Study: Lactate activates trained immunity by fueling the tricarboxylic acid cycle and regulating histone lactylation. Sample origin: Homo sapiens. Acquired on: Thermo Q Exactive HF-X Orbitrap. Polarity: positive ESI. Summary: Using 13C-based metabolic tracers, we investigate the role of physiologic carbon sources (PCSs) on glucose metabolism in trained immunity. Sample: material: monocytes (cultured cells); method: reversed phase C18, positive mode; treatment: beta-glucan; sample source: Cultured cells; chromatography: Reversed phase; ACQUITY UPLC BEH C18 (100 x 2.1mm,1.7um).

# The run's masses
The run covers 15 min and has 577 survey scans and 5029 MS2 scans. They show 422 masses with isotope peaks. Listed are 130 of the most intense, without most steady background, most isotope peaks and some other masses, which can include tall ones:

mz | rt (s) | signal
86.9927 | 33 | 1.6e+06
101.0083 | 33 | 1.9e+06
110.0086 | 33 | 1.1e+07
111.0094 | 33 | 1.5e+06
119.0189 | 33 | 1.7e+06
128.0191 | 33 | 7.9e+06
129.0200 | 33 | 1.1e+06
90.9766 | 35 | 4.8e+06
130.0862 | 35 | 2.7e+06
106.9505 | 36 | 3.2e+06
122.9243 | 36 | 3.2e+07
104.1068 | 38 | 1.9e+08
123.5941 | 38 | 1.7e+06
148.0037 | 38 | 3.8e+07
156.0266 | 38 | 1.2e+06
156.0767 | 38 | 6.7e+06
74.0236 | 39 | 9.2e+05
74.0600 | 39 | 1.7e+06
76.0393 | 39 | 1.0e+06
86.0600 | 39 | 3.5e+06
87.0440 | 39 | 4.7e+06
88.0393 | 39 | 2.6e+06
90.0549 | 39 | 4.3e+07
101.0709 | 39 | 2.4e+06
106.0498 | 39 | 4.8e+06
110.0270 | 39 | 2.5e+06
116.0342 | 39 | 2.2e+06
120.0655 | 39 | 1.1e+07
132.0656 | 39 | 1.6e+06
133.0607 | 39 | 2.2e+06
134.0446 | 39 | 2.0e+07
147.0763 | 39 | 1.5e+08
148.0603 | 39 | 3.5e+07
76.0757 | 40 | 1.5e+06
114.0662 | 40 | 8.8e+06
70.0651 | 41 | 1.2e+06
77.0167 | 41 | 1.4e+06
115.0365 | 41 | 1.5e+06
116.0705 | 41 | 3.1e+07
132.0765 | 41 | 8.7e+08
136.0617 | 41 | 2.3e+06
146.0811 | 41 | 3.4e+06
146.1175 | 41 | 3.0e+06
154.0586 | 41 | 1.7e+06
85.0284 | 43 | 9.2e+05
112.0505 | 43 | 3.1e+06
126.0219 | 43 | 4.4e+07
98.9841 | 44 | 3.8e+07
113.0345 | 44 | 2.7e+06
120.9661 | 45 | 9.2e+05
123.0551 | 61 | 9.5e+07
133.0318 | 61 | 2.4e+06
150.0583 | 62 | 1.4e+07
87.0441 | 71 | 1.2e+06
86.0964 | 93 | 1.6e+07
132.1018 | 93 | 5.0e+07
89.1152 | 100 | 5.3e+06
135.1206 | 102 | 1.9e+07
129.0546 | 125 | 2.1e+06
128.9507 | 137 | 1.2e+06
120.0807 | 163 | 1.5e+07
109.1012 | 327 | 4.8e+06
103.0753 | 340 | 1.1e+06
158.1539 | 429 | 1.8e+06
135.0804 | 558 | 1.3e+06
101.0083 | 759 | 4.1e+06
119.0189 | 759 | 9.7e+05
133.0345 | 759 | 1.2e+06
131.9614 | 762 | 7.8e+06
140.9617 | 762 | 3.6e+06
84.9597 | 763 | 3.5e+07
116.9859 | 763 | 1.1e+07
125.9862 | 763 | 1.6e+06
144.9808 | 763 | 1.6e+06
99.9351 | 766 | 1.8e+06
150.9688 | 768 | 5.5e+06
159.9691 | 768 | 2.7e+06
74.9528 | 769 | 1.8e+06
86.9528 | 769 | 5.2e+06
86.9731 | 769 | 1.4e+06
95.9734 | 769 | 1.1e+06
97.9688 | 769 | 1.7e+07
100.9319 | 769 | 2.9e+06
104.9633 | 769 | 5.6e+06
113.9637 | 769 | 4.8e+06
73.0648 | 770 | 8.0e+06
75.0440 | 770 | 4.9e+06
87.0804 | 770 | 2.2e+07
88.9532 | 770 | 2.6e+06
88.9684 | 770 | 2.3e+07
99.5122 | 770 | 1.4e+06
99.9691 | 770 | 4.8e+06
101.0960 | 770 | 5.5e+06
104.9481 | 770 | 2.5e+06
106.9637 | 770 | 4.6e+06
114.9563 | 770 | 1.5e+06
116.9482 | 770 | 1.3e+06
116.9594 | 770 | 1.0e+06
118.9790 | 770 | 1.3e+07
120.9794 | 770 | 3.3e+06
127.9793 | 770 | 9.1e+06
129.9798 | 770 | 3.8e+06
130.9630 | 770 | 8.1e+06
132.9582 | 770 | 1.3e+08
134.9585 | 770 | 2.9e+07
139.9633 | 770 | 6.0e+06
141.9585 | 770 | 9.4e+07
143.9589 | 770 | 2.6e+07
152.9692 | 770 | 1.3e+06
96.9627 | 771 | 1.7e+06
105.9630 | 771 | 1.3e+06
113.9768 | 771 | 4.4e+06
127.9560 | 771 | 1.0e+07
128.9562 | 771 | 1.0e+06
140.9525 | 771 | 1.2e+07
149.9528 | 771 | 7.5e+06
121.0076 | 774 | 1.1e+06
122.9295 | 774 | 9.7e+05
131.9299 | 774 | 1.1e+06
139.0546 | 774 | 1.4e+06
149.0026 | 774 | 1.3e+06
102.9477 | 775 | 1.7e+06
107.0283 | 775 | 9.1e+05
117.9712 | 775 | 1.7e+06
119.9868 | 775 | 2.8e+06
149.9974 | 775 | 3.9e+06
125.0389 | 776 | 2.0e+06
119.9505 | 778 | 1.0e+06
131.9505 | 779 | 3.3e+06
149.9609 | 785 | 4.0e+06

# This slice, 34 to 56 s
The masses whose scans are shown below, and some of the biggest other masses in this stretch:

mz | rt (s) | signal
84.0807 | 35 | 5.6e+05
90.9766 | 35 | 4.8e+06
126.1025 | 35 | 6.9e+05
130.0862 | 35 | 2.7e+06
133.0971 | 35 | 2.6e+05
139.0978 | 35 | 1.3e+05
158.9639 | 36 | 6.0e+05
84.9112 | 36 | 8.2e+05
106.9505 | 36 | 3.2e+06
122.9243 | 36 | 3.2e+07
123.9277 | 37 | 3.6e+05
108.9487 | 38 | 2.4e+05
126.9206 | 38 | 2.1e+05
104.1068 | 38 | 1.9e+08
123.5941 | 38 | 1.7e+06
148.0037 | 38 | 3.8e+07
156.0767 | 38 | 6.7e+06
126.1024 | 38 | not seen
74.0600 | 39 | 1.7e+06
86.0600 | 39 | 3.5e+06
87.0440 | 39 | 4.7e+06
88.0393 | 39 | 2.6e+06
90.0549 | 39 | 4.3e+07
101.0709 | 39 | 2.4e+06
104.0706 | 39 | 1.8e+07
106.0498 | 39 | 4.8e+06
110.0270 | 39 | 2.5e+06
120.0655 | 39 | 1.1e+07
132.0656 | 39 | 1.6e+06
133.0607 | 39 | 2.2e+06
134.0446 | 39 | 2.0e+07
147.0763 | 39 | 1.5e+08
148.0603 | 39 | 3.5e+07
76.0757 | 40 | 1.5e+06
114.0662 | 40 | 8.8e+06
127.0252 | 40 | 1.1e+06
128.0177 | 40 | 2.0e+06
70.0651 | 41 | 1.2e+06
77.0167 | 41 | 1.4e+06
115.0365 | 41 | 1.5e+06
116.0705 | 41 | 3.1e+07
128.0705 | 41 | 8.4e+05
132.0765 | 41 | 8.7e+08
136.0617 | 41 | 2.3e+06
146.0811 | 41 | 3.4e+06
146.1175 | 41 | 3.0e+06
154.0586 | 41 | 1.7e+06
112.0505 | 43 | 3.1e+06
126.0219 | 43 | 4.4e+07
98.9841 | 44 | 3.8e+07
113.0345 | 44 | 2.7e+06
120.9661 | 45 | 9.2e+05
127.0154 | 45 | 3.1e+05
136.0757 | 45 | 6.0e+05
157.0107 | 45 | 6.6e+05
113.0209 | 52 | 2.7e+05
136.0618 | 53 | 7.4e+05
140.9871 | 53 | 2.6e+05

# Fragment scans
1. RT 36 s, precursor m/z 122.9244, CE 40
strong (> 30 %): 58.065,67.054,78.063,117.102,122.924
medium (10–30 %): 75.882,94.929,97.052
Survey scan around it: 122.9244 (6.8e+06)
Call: Losses from the precursor: CO to 94.929.

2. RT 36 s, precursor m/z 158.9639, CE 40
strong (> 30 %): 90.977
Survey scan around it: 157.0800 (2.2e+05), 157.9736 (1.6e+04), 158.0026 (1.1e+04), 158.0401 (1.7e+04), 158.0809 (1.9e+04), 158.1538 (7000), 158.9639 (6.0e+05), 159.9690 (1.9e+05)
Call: Reads as salt cluster ion.

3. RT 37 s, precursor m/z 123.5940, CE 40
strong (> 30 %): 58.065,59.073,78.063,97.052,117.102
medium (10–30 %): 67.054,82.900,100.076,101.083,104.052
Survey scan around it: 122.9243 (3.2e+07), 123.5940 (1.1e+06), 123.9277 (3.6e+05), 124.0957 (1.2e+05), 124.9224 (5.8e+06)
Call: No confident match or formula. The spectrum may be mixed.

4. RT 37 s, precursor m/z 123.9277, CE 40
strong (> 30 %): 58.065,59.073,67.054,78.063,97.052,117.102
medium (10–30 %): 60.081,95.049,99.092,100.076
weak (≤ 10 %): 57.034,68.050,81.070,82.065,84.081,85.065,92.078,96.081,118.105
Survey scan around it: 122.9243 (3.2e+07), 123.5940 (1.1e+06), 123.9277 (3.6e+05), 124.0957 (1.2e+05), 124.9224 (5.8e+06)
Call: Unassigned. The spectrum may be mixed.

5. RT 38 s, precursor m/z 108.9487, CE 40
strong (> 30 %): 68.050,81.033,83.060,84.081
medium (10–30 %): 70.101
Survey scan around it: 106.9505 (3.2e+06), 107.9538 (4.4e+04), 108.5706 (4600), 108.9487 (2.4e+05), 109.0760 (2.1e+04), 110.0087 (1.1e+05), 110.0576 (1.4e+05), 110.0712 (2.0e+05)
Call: Unassigned.

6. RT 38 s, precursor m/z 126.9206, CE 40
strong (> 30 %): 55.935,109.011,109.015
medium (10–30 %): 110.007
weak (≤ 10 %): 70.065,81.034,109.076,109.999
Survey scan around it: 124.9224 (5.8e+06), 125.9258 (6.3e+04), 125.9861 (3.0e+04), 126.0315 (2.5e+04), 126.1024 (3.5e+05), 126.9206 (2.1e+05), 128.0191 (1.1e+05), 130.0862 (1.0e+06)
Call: Not annotated.

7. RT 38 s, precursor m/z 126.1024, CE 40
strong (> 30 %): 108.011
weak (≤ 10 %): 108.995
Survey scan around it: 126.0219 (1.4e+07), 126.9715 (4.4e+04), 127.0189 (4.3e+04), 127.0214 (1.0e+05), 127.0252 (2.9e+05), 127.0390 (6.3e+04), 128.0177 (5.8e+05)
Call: Ion formula probably C6H12N3+.

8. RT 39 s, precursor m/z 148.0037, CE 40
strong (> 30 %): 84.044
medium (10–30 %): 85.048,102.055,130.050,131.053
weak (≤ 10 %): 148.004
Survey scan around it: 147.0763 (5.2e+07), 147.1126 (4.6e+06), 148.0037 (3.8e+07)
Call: Composition C2H7NNaO3S+; not identified further. Another ion of the same compound would help confirm this. Much of the strong signal is not assigned to this ion.

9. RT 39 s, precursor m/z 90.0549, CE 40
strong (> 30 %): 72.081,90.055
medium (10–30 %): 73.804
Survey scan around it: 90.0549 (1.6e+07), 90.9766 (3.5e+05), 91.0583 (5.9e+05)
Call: Ion formula probably C3H8NO2+. Possibly formed in the source.

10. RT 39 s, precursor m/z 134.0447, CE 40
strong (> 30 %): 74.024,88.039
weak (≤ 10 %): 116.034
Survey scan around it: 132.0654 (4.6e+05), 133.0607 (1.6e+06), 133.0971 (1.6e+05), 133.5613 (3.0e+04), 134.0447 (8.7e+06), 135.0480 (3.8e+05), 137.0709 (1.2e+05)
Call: Best structure, with high confidence: Aspartic acid, NC(CC(=O)O)C(=O)O (C4H7NO4, [M+H]+). Likely class: Carboxylic acids and derivatives.
Candidates for C4H7NO4 [M+H]+, with the chance of each:
- Aspartic acid, NC(CC(=O)O)C(=O)O 0.97
- not listed 0.03

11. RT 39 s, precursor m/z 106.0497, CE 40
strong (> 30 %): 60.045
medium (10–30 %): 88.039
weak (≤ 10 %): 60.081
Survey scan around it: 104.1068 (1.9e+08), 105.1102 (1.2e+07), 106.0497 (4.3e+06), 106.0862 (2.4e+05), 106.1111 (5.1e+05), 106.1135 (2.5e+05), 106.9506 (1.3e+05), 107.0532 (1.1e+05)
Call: Losses from the precursor: H2O to 88.039, CH2O2 to 60.045. [M+H]+ of C3H7NO3, probably SERINE, NC(CO)C(=O)O. Likely class: Carboxylic acids and derivatives.
Candidates for C3H7NO3 [M+H]+, with the chance of each:
- SERINE, NC(CO)C(=O)O 0.83
- not listed 0.17

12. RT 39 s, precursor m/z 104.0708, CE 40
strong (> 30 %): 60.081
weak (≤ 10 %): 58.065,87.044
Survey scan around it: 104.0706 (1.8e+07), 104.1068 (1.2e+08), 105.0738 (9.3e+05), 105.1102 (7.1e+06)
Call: Losses from the precursor: CO2 to 60.081. Likely formula C4H9NO2 ([M+H]+, ion C4H10NO2+). The spectrum may be mixed.

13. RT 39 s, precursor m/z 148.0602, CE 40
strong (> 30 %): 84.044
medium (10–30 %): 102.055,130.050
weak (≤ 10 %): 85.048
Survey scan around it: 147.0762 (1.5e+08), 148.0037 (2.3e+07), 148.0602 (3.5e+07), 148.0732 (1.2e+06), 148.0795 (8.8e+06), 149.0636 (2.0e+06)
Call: Putatively glutamic acid (C5H9NO4, [M+H]+): NC(CCC(=O)O)C(=O)O. Compound class: Organic acids and derivatives / Carboxylic acids and derivatives.

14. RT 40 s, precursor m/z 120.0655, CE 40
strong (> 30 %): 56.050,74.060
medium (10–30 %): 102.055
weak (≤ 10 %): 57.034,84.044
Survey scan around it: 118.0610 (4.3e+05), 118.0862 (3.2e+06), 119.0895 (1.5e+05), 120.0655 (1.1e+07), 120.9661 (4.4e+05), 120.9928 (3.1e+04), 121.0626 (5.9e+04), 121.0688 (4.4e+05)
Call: Likely formula C4H9NO3 ([M+H]+, ion C4H10NO3+). Likely class: Carboxylic acids and derivatives.
Candidates for C4H9NO3 [M+H]+, with the chance of each:
- threonine, CC(O)C(N)C(=O)O 0.16
- not listed 0.84

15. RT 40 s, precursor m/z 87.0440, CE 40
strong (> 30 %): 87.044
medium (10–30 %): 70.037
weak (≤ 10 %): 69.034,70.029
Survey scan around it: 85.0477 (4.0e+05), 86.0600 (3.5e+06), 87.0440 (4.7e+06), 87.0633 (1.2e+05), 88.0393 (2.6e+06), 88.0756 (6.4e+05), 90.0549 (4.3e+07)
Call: Appears at about the same time as scan 12, and the two masses fit one molecule, C4H9NO2, as [M+H]+ there and [M+H-NH3]+ here. The ion is then C4H7O2+.

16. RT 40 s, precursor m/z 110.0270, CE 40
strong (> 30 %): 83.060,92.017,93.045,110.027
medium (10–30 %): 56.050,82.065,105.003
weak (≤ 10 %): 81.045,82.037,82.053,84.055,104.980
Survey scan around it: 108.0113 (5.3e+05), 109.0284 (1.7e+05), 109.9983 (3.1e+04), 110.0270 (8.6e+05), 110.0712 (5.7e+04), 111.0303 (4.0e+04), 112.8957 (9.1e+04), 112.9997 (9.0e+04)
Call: Losses from the precursor: H2O to 92.017. Ion formula probably C2H8NO2S+.

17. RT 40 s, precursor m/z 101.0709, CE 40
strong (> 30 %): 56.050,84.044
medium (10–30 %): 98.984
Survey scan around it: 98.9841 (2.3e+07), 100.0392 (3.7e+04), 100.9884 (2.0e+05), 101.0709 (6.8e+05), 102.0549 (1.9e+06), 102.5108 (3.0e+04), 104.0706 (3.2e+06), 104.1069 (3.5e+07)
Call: Composition C4H9N2O+; not identified further.

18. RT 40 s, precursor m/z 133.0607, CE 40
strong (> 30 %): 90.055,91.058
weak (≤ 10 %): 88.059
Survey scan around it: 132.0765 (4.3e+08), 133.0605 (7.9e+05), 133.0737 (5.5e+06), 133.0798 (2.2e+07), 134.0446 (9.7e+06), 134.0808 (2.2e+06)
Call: Losses from the precursor: HNCO to 90.055. Composition C4H9N2O3+; not identified further. The spectrum may be mixed.

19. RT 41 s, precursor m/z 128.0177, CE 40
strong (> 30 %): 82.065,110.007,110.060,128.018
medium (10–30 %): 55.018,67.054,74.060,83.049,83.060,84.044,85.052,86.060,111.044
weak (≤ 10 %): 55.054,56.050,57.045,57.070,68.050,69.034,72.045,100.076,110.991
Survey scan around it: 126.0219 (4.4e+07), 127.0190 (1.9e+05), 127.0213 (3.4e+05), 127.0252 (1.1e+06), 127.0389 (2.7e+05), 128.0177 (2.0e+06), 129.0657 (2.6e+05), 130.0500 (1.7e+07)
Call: Losses from the precursor: H2O to 110.007.

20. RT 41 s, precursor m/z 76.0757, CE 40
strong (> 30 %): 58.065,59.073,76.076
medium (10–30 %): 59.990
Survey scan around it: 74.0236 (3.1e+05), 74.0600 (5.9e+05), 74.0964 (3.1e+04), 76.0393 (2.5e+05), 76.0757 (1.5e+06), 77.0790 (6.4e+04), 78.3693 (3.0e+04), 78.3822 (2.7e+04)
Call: Losses from the precursor: H2O to 58.065. Likely formula C3H9NO ([M+H]+, ion C3H10NO+). Likely class: Organonitrogen compounds.
Candidates for C3H9NO [M+H]+, with the chance of each:
- Trimethylamine N-oxide, C[N+](C)(C)[O-] 0.43
- 1-Amino-2-propanol, CC(O)CN 0.04
- N-methylethanamine oxide, CC[NH+](C)[O-] 0.03
- not listed 0.50

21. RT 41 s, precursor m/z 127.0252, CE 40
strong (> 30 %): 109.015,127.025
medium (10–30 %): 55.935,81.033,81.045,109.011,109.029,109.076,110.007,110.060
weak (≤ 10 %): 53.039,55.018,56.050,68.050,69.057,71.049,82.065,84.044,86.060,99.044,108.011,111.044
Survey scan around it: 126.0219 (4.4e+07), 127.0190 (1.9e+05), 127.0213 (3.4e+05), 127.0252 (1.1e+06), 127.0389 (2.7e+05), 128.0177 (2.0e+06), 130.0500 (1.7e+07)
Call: Losses from the precursor: H2O to 109.015. Composition C2H8NO3S+; not identified further. The selected precursor is its M+1 isotope peak.

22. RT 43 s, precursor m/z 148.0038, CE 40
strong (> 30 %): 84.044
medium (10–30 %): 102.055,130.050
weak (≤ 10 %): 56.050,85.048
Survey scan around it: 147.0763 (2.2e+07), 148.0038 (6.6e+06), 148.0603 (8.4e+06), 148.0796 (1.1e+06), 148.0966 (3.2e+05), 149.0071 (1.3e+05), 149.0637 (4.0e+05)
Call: Composition C2H7NNaO3S+; not identified further. Another ion of the same compound would help confirm this. Much of the strong signal is not assigned to this ion. The spectrum may be mixed.

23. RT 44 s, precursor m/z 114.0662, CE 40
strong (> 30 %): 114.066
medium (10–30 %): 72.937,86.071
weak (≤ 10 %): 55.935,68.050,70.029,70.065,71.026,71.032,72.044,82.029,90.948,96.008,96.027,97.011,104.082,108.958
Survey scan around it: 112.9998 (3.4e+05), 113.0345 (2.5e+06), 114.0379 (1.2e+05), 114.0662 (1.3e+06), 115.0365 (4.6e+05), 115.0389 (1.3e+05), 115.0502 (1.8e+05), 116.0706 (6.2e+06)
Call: Losses from the precursor: CO to 86.071. [M+H]+ of C4H7N3O; best candidate, uncertain: Creatinine, CN1CC(=O)NC1=N.

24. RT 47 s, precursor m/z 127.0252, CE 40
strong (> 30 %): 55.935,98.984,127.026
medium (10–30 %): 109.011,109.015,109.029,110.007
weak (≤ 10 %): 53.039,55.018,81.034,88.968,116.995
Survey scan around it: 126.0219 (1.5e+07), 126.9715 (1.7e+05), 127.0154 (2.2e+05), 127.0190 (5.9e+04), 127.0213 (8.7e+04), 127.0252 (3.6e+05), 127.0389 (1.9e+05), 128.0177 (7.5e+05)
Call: Composition C2H8NO3S+; not identified further. The selected precursor is its M+1 isotope peak. The spectrum may be mixed.

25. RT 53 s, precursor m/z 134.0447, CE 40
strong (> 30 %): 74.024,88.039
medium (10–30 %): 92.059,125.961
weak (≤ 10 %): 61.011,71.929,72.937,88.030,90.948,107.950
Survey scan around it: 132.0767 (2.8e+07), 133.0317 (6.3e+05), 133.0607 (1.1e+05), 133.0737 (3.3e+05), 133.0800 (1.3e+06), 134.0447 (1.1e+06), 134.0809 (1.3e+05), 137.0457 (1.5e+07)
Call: Losses from the precursor: CH2O2 to 88.039, C2H4O2 to 74.024. [M+H]+ of C4H7NO4; best candidate, uncertain: Aspartic acid, NC(CC(=O)O)C(=O)O. This spectrum alone may not be enough to confirm it.
Candidates for C4H7NO4 [M+H]+, with the chance of each:
- Aspartic acid, NC(CC(=O)O)C(=O)O 0.68
- not listed 0.32

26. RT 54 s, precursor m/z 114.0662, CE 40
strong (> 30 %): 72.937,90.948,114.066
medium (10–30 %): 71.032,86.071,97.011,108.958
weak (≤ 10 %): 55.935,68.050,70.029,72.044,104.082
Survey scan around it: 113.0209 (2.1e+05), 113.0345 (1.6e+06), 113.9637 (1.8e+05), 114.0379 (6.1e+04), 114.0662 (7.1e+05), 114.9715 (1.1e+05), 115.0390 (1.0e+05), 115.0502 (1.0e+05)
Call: Losses from the precursor: CO to 86.071. Composition C4H8N3O+; not identified further. A better scan would help confirm this.

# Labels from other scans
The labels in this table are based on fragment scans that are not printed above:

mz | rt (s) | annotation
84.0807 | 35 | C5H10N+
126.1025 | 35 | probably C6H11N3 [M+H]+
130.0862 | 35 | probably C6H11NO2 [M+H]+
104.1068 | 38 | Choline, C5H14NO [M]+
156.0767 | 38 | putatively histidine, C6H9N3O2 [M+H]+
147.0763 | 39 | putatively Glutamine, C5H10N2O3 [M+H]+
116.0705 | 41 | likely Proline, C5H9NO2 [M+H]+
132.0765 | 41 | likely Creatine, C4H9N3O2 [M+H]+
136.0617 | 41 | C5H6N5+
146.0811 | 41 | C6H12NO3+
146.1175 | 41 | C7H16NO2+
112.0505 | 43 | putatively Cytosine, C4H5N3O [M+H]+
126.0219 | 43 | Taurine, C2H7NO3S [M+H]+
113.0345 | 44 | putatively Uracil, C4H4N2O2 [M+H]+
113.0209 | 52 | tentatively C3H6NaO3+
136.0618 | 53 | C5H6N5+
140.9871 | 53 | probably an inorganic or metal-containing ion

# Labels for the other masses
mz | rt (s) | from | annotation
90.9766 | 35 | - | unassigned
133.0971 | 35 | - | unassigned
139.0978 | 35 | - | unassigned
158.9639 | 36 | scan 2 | probably a salt cluster ion
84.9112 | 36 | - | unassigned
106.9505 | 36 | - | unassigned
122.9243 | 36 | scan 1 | unassigned
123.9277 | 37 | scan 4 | unassigned
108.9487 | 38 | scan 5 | unassigned
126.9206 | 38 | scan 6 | unassigned
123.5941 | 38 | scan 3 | unassigned
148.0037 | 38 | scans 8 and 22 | probably C2H7NNaO3S+ (the spectrum may be mixed)
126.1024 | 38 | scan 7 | tentatively C6H12N3+ (not in the survey scan, so doubtful)
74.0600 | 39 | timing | probably an in-source fragment of the molecule that gives 120.0655 (C4H9NO3)
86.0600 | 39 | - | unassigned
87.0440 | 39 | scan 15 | probably C4H6O2 [M+H]+
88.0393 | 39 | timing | probably an in-source fragment of the molecule that gives 134.0446 (Aspartic acid)
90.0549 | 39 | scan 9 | tentatively C3H8NO2+
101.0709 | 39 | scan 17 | C4H9N2O+
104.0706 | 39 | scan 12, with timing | probably [M+NH4]+ of the molecule that gives 87.0440 (C4H6O2)
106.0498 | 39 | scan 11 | likely SERINE, C3H7NO3 [M+H]+
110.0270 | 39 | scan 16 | tentatively C2H8NO2S+
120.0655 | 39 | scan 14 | probably C4H9NO3 [M+H]+
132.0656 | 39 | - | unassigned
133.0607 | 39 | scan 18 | probably C4H9N2O3+ (the spectrum may be mixed)
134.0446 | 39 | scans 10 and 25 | Aspartic acid, C4H7NO4 [M+H]+
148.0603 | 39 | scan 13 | putatively glutamic acid, C5H9NO4 [M+H]+
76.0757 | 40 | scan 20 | probably C3H9NO [M+H]+
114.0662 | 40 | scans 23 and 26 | tentatively Creatinine, C4H7N3O [M+H]+
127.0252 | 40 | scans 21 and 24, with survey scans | probably an isotope peak of 126.0219
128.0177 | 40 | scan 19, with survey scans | probably an isotope peak of 126.0219
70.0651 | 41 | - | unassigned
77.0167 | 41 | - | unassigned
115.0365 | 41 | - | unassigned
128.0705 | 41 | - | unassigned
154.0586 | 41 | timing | probably [M+Na]+ of the molecule that gives 132.0765 (likely Creatine)
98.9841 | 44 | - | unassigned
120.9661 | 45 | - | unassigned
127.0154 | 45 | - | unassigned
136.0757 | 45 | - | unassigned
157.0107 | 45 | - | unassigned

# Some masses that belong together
- At 39 s, 2 masses probably come from one molecule, Aspartic acid (C4H7NO4): 134.0446 [M+H]+ and 88.0393 fragment.
- At 39 s, 2 masses probably come from one molecule, C4H9NO3: 120.0655 [M+H]+ and 74.0600 fragment.
- At 39 s, 2 masses probably come from one molecule, C4H6O2: 87.0440 [M+H]+ and 104.0706 [M+NH4]+.
- At 41 s, 2 masses probably come from one molecule, likely Creatine (C4H9N3O2): 132.0765 [M+H]+ and 154.0586 [M+Na]+.